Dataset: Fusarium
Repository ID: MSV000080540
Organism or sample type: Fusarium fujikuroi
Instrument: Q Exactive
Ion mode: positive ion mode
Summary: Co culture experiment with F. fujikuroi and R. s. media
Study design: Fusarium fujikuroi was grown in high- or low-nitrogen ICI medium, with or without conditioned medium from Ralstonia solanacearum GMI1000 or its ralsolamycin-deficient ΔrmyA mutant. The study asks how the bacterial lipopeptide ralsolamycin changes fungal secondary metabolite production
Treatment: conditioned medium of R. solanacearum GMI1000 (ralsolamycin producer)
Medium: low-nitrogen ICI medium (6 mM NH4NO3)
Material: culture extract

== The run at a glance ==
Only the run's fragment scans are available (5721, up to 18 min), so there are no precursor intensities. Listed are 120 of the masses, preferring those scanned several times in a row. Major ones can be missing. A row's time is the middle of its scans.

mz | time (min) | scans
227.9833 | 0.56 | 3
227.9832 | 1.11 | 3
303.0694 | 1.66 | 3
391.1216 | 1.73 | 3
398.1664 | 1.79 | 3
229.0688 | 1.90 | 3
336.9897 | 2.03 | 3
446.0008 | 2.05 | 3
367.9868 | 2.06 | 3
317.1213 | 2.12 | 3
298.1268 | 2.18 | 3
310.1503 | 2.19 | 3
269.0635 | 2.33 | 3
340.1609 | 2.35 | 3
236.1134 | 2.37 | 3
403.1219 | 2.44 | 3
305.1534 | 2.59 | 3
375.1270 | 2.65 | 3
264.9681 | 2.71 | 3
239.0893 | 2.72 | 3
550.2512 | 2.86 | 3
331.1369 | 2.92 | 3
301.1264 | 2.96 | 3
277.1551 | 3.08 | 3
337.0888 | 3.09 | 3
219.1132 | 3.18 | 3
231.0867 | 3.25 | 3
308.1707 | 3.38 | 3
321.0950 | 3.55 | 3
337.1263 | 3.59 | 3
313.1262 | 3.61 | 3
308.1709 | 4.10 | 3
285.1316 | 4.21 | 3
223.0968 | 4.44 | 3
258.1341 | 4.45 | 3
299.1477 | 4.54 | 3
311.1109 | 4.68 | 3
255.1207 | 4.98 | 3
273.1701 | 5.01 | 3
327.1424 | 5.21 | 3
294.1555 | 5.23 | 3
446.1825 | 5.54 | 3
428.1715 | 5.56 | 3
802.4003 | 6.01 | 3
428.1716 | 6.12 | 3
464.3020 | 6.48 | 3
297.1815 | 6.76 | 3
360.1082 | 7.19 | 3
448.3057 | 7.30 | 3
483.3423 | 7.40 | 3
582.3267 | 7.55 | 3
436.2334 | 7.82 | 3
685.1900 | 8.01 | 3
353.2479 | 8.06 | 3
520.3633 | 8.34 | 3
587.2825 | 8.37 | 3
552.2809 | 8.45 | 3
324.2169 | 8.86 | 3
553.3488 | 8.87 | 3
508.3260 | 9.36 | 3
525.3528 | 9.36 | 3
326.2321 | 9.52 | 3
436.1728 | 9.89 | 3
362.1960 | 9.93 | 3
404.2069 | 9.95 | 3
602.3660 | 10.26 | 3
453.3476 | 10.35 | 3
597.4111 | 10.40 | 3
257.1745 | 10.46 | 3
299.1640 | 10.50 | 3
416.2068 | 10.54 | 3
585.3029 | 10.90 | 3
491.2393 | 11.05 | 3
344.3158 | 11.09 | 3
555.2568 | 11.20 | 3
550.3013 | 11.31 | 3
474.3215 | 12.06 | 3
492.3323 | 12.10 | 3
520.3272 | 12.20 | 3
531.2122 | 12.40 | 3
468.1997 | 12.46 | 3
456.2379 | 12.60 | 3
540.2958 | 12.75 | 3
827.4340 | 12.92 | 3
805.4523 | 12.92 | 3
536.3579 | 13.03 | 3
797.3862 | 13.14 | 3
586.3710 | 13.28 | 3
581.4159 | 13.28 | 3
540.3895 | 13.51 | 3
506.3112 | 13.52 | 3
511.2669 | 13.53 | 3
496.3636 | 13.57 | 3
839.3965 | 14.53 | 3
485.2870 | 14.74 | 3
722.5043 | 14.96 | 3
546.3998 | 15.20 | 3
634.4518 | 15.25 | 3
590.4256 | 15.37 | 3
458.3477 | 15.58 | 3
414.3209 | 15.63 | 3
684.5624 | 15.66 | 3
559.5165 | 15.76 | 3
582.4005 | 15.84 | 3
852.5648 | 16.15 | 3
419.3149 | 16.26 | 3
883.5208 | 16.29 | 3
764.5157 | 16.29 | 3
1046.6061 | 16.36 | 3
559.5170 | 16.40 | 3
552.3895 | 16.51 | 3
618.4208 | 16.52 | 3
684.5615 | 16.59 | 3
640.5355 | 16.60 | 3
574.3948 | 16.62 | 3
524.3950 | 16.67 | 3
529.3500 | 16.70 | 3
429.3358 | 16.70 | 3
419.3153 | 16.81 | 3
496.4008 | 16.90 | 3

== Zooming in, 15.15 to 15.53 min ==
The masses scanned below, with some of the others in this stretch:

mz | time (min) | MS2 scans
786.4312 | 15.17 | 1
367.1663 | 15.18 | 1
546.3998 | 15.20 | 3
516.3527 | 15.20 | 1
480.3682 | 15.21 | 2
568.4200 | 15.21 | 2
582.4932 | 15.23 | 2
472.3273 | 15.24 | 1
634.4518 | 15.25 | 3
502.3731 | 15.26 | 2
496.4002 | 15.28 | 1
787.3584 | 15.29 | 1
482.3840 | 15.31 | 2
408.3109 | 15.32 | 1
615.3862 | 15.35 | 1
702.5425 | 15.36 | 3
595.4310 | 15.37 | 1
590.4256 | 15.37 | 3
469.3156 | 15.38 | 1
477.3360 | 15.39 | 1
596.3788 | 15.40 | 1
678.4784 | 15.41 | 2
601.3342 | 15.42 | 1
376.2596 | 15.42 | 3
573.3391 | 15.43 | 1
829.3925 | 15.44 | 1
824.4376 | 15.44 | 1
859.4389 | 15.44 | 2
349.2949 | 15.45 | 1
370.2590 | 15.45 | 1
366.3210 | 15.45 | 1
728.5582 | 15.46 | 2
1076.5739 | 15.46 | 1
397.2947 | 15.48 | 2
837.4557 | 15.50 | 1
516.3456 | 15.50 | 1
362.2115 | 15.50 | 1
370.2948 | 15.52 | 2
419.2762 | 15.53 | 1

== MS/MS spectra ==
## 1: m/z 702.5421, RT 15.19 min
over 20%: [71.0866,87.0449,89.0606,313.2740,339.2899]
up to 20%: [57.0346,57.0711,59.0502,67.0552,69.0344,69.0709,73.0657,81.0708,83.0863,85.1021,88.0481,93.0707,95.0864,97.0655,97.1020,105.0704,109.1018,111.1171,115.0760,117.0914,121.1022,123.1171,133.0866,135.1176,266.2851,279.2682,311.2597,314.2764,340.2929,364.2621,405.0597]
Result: The ion is C39H77NO7P+. Likely class: Glycerophospholipids. This scan alone may not settle the call.
Annotated peaks:
  m/z 57.0346 C3H5O+
  m/z 59.0502 C3H7O+
  m/z 67.0552 C5H7+
  m/z 69.0709 C5H9+
  m/z 71.0866 C5H11+
  m/z 73.0657 C4H9O+
  m/z 81.0708 C6H9+
  m/z 83.0863 C6H11+
  m/z 85.1021 C6H13+
  m/z 87.0449 C4H7O2+
  m/z 93.0707 C7H9+
  m/z 95.0864 C7H11+
  m/z 97.0655 C6H9O+
  m/z 97.1020 C7H13+
  m/z 105.0704 C8H9+
  m/z 109.1018 C8H13+
  m/z 111.1171 C8H15+
  m/z 117.0914 C6H13O2+
  m/z 121.1022 C9H13+
  m/z 135.1176 C10H15+
  m/z 266.2851 C18H36N+
  m/z 313.2740 C19H37O3+
  m/z 339.2899 C21H39O3+
  m/z 364.2621 C18H39NO4P+

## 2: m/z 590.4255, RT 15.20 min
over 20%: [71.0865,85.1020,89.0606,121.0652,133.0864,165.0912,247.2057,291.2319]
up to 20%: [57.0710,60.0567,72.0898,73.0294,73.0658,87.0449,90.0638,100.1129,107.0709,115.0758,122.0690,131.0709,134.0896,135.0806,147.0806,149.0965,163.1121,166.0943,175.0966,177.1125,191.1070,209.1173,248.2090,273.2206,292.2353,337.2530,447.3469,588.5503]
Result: [M+NH4]+ of C31H56O9; a weak lead is CCCCCCCCCc1ccc(OCCOCCOCCOCCOCCOCCOCCOCCO)cc1 or something close to it. Likely class: Phenol ethers.
Chance of each structure for C31H56O9 [M+NH4]+:
  CCCCCCCCCc1ccc(OCCOCCOCCOCCOCCOCCOCCOCCO)cc1, p=42%
  CCCCCCC(C)(C)c1ccc(OCCOCCOCCOCCOCCOCCOCCOCCO)cc1, p=7%
  CCC(C)CCC(CC)c1ccc(OCCOCCOCCOCCOCCOCCOCCOCCO)cc1, p=3%
  none of these, p=48%
Annotated peaks:
  m/z 57.0710 C4H9+
  m/z 71.0865 C5H11+
  m/z 85.1020 C6H13+
  m/z 87.0449 C4H7O2+
  m/z 121.0652 C8H9O+
  m/z 147.0806 C10H11O+
  m/z 165.0912 C10H13O2+
  m/z 209.1173 C12H17O3+
  m/z 247.2057 C17H27O+
  m/z 291.2319 C19H31O2+

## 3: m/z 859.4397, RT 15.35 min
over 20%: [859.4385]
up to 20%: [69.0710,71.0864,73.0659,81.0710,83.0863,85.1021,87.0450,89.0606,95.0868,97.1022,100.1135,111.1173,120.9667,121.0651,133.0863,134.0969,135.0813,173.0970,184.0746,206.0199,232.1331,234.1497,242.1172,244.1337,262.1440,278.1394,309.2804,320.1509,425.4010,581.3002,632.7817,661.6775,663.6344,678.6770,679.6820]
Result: By mass alone: 135.0813 C9H11O+, 134.0969 C9H12N+, 133.0863 C6H13O3+, 121.0651 C8H9O+, 111.1173 C8H15+, 97.1022 C7H13+, 89.0606 C4H9O2+, 87.0450 C4H7O2+, 85.1021 C6H13+, 83.0863 C6H11+, 71.0864 C5H11+.

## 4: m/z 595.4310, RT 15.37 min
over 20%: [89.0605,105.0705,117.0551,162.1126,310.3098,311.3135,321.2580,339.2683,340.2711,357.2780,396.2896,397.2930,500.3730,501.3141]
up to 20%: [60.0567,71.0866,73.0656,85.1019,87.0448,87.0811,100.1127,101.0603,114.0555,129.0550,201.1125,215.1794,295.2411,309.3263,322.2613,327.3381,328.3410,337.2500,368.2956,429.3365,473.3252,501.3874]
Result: Best ion formula, uncertain: C33H59N2O7+. Another ion of the same compound would help confirm this.
Annotated peaks:
  m/z 71.0866 C5H11+
  m/z 73.0656 C4H9O+
  m/z 85.1019 C6H13+
  m/z 87.0448 C4H7O2+
  m/z 87.0811 C5H11O+
  m/z 100.1127 C6H14N+
  m/z 101.0603 C5H9O2+
  m/z 105.0705 C8H9+
  m/z 114.0555 C5H8NO2+
  m/z 117.0551 C5H9O3+
  m/z 129.0550 C6H9O3+
  m/z 162.1126 C7H16NO3+
  m/z 201.1125 C10H17O4+
  m/z 215.1794 C16H23+
  m/z 309.3263 C20H41N2+
  m/z 310.3098 C20H40NO+
  m/z 321.2580 C24H33+
  m/z 327.3381 C20H43N2O+
  m/z 337.2500 C19H33N2O3+
  m/z 357.2780 C24H37O2+
  m/z 396.2896 C23H40O5+•
  m/z 429.3365 C28H45O3+
  m/z 473.3252 C24H45N2O7+
  m/z 500.3730 C31H50NO4+

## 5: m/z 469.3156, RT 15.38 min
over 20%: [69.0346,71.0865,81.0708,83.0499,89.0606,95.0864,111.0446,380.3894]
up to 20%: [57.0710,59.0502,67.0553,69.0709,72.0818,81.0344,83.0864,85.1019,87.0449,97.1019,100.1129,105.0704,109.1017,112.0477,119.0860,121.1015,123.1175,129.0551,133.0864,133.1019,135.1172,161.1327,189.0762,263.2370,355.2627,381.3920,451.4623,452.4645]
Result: The ion is C26H45O7+.
Annotated peaks:
  m/z 57.0710 C4H9+
  m/z 59.0502 C3H7O+
  m/z 67.0553 C5H7+
  m/z 69.0346 C4H5O+
  m/z 69.0709 C5H9+
  m/z 71.0865 C5H11+
  m/z 81.0344 C5H5O+
  m/z 81.0708 C6H9+
  m/z 83.0499 C5H7O+
  m/z 83.0864 C6H11+
  m/z 85.1019 C6H13+
  m/z 87.0449 C4H7O2+
  m/z 95.0864 C7H11+
  m/z 97.1019 C7H13+
  m/z 105.0704 C8H9+
  m/z 109.1017 C8H13+
  m/z 111.0446 C6H7O2+
  m/z 119.0860 C9H11+
  m/z 121.1015 C9H13+
  m/z 123.1175 C9H15+
  m/z 129.0551 C6H9O3+
  m/z 133.1019 C10H13+
  m/z 135.1172 C10H15+
  m/z 161.1327 C12H17+
  m/z 189.0762 C8H13O5+
  m/z 263.2370 C18H31O+
  m/z 355.2627 C24H35O2+

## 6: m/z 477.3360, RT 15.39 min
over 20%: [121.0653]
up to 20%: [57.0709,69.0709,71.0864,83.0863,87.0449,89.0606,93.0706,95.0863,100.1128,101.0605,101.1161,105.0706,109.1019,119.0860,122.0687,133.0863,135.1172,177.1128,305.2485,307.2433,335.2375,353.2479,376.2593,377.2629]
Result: Best ion formula, uncertain: C32H45O3+.
Annotated peaks:
  m/z 105.0706 C8H9+
  m/z 121.0653 C8H9O+

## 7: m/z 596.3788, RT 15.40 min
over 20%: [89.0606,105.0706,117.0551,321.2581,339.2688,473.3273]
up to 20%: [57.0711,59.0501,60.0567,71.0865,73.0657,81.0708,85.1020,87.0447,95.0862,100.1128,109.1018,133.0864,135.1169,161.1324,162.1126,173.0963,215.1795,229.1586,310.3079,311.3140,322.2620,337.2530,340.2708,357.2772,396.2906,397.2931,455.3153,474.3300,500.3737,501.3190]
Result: By mass alone: 161.1324 C12H17+, 135.1169 C10H15+, 133.0864 C6H13O3+, 117.0551 C5H9O3+, 109.1018 C8H13+, 105.0706 C8H9+, 100.1128 C6H14N+, 95.0862 C7H11+, 89.0606 C4H9O2+, 87.0447 C4H7O2+, 85.1020 C6H13+, 81.0708 C6H9+, 73.0657 C4H9O+, 71.0865 C5H11+.

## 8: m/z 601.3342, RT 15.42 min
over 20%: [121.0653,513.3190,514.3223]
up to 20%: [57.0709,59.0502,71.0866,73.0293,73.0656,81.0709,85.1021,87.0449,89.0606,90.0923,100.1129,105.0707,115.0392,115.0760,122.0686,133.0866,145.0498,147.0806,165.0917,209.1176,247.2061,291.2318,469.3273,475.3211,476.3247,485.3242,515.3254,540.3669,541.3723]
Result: By mass alone: 133.0866 C6H13O3+, 121.0653 C8H9O+, 90.0923 C4H12NO+, 89.0606 C4H9O2+, 85.1021 C6H13+.

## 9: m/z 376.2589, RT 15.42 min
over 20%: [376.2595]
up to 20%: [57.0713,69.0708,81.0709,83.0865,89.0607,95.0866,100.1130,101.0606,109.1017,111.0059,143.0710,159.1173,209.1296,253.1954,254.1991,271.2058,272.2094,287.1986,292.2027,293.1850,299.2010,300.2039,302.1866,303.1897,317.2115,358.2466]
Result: Best ion formula, uncertain: C21H34N3O3+. This scan alone may not settle the call.
Annotated peaks:
  m/z 69.0708 C5H9+
  m/z 81.0709 C6H9+
  m/z 83.0865 C6H11+
  m/z 95.0866 C7H11+
  m/z 100.1130 C6H14N+
  m/z 101.0606 C5H9O2+
  m/z 109.1017 C8H13+
  m/z 111.0059 C3HN3O2+•
  m/z 143.0710 C7H11O3+
  m/z 159.1173 C12H15+
  m/z 209.1296 C11H17N2O2+
  m/z 253.1954 C19H25+
  m/z 271.2058 C19H27O+
  m/z 287.1986 C17H25N3O+•
  m/z 292.2027 C16H26N3O2+
  m/z 299.2010 C20H27O2+
  m/z 302.1866 C17H24N3O2+
  m/z 317.2115 C20H29O3+
  m/z 376.2595 precursor

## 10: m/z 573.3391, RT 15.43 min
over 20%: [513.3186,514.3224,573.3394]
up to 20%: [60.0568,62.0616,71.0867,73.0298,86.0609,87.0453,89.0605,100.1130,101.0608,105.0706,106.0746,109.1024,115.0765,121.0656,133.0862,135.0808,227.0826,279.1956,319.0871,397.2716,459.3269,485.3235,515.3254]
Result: Ion C31H50NaO8+, likely [M+Na]+ of C31H50O8; structure open. Likely class: Steroids and steroid derivatives.
Annotated peaks:
  m/z 105.0706 C8H9+
  m/z 135.0808 C9H11O+
  m/z 513.3186 C29H46NaO6+
  m/z 573.3394 precursor

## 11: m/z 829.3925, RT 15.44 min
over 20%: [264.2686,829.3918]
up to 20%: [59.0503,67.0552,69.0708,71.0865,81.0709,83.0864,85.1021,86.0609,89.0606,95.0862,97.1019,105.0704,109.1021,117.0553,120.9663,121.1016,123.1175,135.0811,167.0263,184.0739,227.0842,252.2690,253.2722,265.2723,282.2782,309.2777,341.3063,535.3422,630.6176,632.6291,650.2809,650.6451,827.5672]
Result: By mass alone: 135.0811 C9H11O+, 117.0553 C5H9O3+, 95.0862 C7H11+, 89.0606 C4H9O2+, 86.0609 C4H8NO+, 85.1021 C6H13+, 81.0709 C6H9+, 71.0865 C5H11+.

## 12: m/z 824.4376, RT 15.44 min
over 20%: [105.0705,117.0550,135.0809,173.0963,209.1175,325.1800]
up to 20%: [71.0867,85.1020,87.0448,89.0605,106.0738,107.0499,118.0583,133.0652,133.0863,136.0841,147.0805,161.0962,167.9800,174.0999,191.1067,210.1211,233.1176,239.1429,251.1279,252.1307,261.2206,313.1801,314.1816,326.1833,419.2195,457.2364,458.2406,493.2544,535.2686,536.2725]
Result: By mass alone: 135.0809 C9H11O+, 117.0550 C5H9O3+, 105.0705 C8H9+, 89.0605 C4H9O2+.

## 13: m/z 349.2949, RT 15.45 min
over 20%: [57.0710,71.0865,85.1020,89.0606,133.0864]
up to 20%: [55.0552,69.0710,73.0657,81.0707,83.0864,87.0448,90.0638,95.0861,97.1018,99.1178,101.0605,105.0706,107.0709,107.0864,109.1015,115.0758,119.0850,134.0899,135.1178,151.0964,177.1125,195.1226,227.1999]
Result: [M+H]+ of C19H40O5; probably 2-[2-[2-(2-undecoxyethoxy)ethoxy]ethoxy]ethanol, CCCCCCCCCCCOCCOCCOCCOCCO or a near isomer. Likely class: Organooxygen compounds.
Annotated peaks:
  m/z 57.0710 C4H9+
  m/z 71.0865 C5H11+
  m/z 73.0657 C4H9O+
  m/z 85.1020 C6H13+
  m/z 105.0706 C8H9+
  m/z 107.0709 C4H11O3+
  m/z 115.0758 C6H11O2+
  m/z 195.1226 C8H19O5+

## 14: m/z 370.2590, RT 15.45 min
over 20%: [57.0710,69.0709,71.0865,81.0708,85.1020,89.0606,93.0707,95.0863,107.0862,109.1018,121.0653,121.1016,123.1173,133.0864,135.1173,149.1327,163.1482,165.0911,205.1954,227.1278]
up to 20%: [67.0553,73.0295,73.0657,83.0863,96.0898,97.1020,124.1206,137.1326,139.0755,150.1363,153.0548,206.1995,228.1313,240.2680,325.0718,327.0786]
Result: Ion C20H36NO5+, likely [M+NH4]+ of C20H32O5; structure open.
Annotated peaks:
  m/z 57.0710 C4H9+
  m/z 67.0553 C5H7+
  m/z 69.0709 C5H9+
  m/z 71.0865 C5H11+
  m/z 73.0295 C3H5O2+
  m/z 73.0657 C4H9O+
  m/z 81.0708 C6H9+
  m/z 83.0863 C6H11+
  m/z 85.1020 C6H13+
  m/z 93.0707 C7H9+
  m/z 95.0863 C7H11+
  m/z 97.1020 C7H13+
  m/z 107.0862 C8H11+
  m/z 109.1018 C8H13+
  m/z 121.0653 C8H9O+
  m/z 121.1016 C9H13+
  m/z 123.1173 C9H15+
  m/z 135.1173 C10H15+
  m/z 137.1326 C10H17+
  m/z 139.0755 C8H11O2+
  m/z 149.1327 C11H17+
  m/z 153.0548 C8H9O3+
  m/z 163.1482 C12H19+
  m/z 165.0911 C10H13O2+
  m/z 205.1954 C15H25+
  m/z 227.1278 C12H19O4+

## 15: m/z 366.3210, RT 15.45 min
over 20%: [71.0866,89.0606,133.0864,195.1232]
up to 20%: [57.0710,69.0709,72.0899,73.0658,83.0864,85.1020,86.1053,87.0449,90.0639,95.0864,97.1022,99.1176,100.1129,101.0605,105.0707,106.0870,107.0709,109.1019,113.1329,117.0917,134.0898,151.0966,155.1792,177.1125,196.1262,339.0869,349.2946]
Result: Comes out with scan 13, and together they fit one molecule, C19H40O5, as [M+H]+ there and [M+NH4]+ here. So this ion is probably C19H44NO5+.
Chance of each structure for C19H40O5 [M+NH4]+:
  2-[2-[2-(2-undecoxyethoxy)ethoxy]ethoxy]ethanol, CCCCCCCCCCCOCCOCCOCCOCCO, p=50%
  2-[2-[2-[2-(9-methyldecoxy)ethoxy]ethoxy]ethoxy]ethanol, CC(C)CCCCCCCCOCCOCCOCCOCCO, p=4%
  none of these, p=46%
Annotated peaks:
  m/z 57.0710 C4H9+
  m/z 71.0866 C5H11+
  m/z 85.1020 C6H13+
  m/z 107.0709 C4H11O3+
  m/z 151.0966 C6H15O4+
  m/z 195.1232 C8H19O5+

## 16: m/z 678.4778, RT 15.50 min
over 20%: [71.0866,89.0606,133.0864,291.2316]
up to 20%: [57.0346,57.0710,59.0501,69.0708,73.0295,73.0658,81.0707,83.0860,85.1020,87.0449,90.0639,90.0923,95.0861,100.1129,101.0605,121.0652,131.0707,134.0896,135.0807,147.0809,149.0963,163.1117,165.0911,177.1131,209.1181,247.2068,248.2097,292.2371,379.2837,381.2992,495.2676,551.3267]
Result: The ion is C35H68NO11+.
Annotated peaks:
  m/z 57.0710 C4H9+
  m/z 59.0501 C3H7O+
  m/z 71.0866 C5H11+
  m/z 73.0295 C3H5O2+
  m/z 81.0707 C6H9+
  m/z 85.1020 C6H13+
  m/z 87.0449 C4H7O2+
  m/z 89.0606 C4H9O2+
  m/z 95.0861 C7H11+
  m/z 121.0652 C8H9O+
  m/z 131.0707 C6H11O3+
  m/z 133.0864 C6H13O3+
  m/z 135.0807 C9H11O+
  m/z 147.0809 C10H11O+
  m/z 149.0963 C10H13O+
  m/z 163.1117 C11H15O+
  m/z 165.0911 C10H13O2+
  m/z 177.1131 C8H17O4+
  m/z 209.1181 C12H17O3+
  m/z 247.2068 C17H27O+
  m/z 291.2316 C19H31O2+
  m/z 381.2992 C23H41O4+

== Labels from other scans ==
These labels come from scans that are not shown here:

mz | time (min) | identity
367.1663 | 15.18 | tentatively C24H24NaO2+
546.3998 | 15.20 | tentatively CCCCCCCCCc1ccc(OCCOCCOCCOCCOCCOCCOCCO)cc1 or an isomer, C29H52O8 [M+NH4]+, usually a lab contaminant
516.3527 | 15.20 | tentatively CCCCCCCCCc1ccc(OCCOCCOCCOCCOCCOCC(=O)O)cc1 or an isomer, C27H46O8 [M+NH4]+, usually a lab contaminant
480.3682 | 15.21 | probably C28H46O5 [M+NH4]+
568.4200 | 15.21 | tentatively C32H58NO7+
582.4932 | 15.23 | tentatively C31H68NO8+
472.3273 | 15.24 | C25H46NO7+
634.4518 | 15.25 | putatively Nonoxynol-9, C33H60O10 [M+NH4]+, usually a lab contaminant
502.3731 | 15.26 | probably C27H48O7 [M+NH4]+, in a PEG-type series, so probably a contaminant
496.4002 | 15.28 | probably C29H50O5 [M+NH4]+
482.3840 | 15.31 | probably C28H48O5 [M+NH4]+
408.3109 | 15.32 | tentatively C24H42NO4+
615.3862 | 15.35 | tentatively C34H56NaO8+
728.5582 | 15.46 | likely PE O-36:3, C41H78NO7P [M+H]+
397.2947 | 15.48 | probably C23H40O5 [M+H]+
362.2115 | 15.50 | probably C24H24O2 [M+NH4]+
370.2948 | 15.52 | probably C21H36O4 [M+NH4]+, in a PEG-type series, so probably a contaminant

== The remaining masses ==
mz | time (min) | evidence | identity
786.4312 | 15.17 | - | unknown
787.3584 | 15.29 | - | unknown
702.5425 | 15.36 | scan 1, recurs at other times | probably C39H77NO7P+ (perhaps background, or a peak's tail)
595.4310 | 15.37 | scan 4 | tentatively C33H59N2O7+
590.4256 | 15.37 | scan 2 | tentatively CCCCCCCCCc1ccc(OCCOCCOCCOCCOCCOCCOCCOCCO)cc1 or an isomer, C31H56O9 [M+NH4]+, usually a lab contaminant
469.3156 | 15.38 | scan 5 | C26H45O7+
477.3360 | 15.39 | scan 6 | tentatively C32H45O3+
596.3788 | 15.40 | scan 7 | unknown
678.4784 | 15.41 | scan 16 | C35H68NO11+, in a PEG-type series, so probably a contaminant
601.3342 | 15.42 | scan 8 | unknown
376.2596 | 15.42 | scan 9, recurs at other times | tentatively C21H34N3O3+ (perhaps background, or a peak's tail)
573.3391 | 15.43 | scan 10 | probably C31H50O8 [M+Na]+
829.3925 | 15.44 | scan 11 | unknown
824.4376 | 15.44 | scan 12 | unknown
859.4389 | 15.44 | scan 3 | unknown
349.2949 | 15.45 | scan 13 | likely 2-[2-[2-(2-undecoxyethoxy)ethoxy]ethoxy]ethanol or an isomer, C19H40O5 [M+H]+, usually a lab contaminant
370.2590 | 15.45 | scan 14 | probably C20H32O5 [M+NH4]+
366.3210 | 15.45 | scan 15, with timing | probably [M+NH4]+ of the molecule that gives 349.2949 (C19H40O5), usually a lab contaminant
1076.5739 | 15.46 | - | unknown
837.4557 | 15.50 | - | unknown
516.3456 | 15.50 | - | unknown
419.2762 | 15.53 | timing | probably [M+Na]+ of the molecule that gives 397.2947 (C23H40O5)

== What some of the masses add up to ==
- At 15.45 min, 2 masses probably come from one molecule, likely 2-[2-[2-(2-undecoxyethoxy)ethoxy]ethoxy]ethanol or an isomer (C19H40O5), usually a lab contaminant: 349.2949 [M+H]+ and 366.3210 [M+NH4]+.
- At 15.48 min, 2 masses probably come from one molecule, C23H40O5: 397.2947 [M+H]+ and 419.2762 [M+Na]+.